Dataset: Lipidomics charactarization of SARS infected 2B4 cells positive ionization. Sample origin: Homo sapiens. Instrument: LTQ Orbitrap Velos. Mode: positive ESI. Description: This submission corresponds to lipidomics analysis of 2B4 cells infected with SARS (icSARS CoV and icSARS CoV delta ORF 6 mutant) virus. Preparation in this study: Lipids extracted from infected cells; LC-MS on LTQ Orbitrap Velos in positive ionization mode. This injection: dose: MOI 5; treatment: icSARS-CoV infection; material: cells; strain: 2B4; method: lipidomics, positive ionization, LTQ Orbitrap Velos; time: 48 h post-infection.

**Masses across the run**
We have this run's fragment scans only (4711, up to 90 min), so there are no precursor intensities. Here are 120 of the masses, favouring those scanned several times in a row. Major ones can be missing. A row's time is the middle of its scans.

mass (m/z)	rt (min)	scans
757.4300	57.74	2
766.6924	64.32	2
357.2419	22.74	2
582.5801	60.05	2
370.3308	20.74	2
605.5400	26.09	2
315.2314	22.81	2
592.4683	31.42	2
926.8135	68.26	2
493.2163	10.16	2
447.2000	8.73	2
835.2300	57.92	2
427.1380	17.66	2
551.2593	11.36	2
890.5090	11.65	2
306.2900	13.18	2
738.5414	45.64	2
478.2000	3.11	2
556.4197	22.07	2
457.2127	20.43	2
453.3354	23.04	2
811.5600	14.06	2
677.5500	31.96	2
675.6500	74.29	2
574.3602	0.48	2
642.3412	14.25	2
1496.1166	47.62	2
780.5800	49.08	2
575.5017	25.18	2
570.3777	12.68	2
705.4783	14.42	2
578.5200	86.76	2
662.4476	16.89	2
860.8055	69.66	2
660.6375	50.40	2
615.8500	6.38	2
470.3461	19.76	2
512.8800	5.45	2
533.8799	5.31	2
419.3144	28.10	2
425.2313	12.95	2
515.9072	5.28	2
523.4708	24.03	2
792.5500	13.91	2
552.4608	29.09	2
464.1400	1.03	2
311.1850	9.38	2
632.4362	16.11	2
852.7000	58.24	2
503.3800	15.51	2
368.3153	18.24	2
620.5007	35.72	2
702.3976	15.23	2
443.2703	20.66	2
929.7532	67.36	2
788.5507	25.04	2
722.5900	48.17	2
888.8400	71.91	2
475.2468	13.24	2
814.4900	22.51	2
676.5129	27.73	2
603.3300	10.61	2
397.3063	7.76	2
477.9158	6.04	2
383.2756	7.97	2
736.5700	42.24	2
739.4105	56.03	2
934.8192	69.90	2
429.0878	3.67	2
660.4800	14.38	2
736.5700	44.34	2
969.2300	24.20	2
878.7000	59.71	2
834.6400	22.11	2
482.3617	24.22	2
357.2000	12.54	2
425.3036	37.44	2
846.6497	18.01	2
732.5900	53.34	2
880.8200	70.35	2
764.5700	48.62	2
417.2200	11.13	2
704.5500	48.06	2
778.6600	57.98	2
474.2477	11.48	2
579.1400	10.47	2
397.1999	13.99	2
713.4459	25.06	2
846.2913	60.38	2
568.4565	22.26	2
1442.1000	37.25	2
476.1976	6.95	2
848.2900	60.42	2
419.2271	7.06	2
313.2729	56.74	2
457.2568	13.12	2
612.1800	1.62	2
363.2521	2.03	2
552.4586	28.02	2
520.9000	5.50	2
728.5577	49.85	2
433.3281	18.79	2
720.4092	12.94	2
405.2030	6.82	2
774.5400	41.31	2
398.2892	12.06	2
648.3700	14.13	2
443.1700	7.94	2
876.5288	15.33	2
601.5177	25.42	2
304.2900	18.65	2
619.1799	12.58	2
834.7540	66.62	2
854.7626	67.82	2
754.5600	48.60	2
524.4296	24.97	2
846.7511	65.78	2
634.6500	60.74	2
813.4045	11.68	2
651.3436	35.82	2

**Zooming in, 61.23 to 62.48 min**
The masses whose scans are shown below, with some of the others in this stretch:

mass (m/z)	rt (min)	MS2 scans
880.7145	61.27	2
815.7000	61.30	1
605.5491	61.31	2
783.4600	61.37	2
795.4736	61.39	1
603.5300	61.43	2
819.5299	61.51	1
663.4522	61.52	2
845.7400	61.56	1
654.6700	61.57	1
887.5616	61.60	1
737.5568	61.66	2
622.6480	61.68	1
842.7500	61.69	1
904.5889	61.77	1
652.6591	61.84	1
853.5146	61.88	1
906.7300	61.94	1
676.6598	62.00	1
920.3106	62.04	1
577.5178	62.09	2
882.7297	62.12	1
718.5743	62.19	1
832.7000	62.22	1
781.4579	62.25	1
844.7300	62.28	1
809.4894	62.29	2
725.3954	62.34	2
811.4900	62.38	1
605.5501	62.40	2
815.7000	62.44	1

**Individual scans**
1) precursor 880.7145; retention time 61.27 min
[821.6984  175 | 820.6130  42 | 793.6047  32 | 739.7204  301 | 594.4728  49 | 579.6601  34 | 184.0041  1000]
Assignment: The ion is C52H99NO7P+. A better scan would help confirm this.

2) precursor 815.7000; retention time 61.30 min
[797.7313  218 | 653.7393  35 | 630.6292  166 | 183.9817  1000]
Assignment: Ion formula probably C47H96N2O6P+. Some main peaks are unassigned, so the spectrum may be mixed.

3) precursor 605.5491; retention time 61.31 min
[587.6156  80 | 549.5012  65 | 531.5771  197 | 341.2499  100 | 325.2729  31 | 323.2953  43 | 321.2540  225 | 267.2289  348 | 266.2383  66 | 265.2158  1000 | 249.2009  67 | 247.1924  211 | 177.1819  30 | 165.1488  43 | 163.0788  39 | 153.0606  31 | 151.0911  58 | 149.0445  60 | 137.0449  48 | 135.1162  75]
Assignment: Ion formula probably C39H73O4+.
Annotated peaks: 323.2953: C21H39O2+; 265.2158: C17H29O2+; 135.1162: C10H15+

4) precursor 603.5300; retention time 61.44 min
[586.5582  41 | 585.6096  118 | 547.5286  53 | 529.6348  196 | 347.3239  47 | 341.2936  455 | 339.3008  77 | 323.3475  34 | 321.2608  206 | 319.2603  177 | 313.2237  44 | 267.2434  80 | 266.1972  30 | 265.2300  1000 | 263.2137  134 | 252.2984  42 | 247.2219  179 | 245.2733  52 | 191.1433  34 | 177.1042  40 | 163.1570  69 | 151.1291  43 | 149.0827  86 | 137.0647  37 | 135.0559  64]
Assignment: The ion is C39H71O4+. A better scan would help confirm this. Some main peaks are unassigned, so the spectrum may be mixed.

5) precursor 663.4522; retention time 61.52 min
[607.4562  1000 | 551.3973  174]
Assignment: The ion is C42H64O4P+. A better scan would help confirm this. Some main peaks are unassigned, so the spectrum may be mixed.

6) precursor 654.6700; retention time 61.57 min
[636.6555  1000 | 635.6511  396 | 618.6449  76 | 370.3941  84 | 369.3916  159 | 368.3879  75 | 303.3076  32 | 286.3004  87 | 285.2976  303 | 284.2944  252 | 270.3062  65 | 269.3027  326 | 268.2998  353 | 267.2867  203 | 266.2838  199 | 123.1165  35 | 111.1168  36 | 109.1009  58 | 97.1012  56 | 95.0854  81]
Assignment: Small ions: 109.1009 C8H13+, 97.1012 C7H13+, 95.0854 C7H11+. No formula scored well. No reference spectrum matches.

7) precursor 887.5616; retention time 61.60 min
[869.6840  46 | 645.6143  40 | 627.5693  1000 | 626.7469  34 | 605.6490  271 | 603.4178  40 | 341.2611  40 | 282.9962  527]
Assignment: Ion C45H85NaO13P+, likely [M+Na]+ of C45H85O13P; structure open. Class: Glycerophospholipids. A better scan would help confirm this.

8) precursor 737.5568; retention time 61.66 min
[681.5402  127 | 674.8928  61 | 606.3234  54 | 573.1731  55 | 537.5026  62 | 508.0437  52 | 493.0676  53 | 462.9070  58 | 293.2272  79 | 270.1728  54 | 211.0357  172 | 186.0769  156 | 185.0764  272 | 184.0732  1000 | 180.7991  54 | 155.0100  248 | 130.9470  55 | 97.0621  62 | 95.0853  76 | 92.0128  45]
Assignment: Likely the lipid SM 37:5;O2 (C42H77N2O6P, [M+H]+).
Annotated peaks: 537.5026: C38H65O+; 293.2272: C22H29+; 184.0732: C5H15NO4P+; 155.0100: C3H8O5P+; 95.0853: C7H11+

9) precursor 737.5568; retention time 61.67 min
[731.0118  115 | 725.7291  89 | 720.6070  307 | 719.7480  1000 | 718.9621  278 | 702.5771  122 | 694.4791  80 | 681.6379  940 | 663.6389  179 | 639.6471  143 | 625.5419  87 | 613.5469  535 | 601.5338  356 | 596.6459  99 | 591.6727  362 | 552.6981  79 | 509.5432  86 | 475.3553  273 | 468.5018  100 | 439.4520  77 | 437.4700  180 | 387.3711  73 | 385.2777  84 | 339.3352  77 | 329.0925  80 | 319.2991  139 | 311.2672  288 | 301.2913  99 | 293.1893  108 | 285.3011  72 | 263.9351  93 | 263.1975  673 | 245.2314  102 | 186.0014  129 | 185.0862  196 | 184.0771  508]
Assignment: Ion formula probably C42H78N2O6P+. A better scan would help confirm this.

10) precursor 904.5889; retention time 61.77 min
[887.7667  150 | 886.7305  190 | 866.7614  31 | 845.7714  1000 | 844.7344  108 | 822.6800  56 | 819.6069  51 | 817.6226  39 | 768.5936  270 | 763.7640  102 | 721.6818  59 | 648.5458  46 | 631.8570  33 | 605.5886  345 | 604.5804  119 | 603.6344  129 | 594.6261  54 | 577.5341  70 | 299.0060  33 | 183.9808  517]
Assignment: Ion formula probably C47H87NO13P+.

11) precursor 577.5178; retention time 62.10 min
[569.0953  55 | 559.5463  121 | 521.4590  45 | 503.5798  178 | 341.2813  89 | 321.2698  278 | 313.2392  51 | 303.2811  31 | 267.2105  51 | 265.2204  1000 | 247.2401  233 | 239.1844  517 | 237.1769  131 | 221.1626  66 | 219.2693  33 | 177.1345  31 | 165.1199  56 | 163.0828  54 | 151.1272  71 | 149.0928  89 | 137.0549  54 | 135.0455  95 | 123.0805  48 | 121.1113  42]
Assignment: The ion is C37H69O4+. A better scan would help confirm this. Some main peaks are unassigned, so the spectrum may be mixed.

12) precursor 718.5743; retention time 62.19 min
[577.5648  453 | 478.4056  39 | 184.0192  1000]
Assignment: Ion formula probably C40H81NO7P+. A better scan would help confirm this. Some main peaks are unassigned, so the spectrum may be mixed.

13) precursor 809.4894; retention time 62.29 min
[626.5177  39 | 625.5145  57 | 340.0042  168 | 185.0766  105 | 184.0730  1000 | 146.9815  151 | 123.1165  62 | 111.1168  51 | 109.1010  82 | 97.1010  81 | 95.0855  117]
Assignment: Small ions: 123.1165 C9H15+, 111.1168 C8H15+, 109.1010 C8H13+, 97.1010 C7H13+, 95.0855 C7H11+. No formula scored well. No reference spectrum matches.

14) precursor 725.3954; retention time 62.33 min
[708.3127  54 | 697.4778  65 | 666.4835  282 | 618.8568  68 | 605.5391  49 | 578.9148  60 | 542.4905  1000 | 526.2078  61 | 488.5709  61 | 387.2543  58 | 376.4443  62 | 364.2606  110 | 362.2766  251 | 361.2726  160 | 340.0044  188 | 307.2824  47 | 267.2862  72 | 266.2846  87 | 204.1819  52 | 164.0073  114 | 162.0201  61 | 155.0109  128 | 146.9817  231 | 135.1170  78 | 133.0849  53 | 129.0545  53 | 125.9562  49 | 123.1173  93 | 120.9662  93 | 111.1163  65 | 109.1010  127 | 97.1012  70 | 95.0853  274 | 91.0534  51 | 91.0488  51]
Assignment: Small ions: 135.1170 C10H15+, 129.0545 C6H9O3+, 123.1173 C9H15+, 111.1163 C8H15+, 109.1010 C8H13+, 97.1012 C7H13+, 95.0853 C7H11+, 91.0534 C7H7+. No formula scored well. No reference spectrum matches.

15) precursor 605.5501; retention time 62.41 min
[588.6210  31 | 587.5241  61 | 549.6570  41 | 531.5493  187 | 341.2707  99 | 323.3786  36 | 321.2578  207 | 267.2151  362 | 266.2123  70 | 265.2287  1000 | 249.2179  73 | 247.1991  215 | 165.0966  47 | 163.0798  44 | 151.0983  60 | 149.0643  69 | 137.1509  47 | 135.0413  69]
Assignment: The ion is C39H73O4+. A better scan would help confirm this.

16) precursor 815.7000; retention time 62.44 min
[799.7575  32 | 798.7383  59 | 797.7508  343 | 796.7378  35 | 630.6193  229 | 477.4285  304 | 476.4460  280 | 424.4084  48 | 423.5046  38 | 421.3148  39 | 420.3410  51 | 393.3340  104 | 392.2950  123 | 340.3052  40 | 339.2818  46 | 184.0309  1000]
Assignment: Ion formula probably C47H96N2O6P+. A better scan would help confirm this.
Annotated peaks: 630.6193: C42H80NO2+; 477.4285: C31H57O3+; 476.4460: C31H58NO2+; 393.3340: C25H45O3+; 392.2950: C27H38NO+

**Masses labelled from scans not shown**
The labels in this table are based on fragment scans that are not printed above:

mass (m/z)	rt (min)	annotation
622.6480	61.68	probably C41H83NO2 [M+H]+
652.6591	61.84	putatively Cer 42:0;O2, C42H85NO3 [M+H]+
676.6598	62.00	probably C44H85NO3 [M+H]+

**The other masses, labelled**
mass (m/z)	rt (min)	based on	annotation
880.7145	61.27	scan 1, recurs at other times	probably C52H99NO7P+ (perhaps background, or a peak's tail)
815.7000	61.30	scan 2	tentatively C47H96N2O6P+ (the spectrum may be mixed)
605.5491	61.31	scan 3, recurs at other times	tentatively C39H73O4+ (perhaps background, or a peak's tail)
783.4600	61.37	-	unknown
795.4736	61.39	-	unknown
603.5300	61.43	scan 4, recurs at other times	probably C39H71O4+ (the spectrum may be mixed) (perhaps background, or a peak's tail)
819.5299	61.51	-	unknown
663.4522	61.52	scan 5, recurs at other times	probably C42H64O4P+ (the spectrum may be mixed) (perhaps background, or a peak's tail)
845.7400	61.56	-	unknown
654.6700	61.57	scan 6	unknown
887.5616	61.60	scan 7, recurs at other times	probably C45H85O13P [M+Na]+ (perhaps background, or a peak's tail)
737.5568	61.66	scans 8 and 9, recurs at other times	likely SM 37:5;O2, C42H77N2O6P [M+H]+ (perhaps background, or a peak's tail)
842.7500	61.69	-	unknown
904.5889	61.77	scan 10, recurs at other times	tentatively C47H87NO13P+ (perhaps background, or a peak's tail)
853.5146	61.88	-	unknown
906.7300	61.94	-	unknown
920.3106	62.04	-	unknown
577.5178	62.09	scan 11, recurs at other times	probably C37H69O4+ (the spectrum may be mixed) (perhaps background, or a peak's tail)
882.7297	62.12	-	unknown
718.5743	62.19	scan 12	tentatively C40H81NO7P+ (the spectrum may be mixed)
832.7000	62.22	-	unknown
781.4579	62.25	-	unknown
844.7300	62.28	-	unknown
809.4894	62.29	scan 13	unknown
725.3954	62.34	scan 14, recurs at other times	unknown (perhaps background, or a peak's tail)
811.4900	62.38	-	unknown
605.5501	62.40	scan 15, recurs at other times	probably C39H73O4+ (perhaps background, or a peak's tail)
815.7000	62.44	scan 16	tentatively C47H96N2O6P+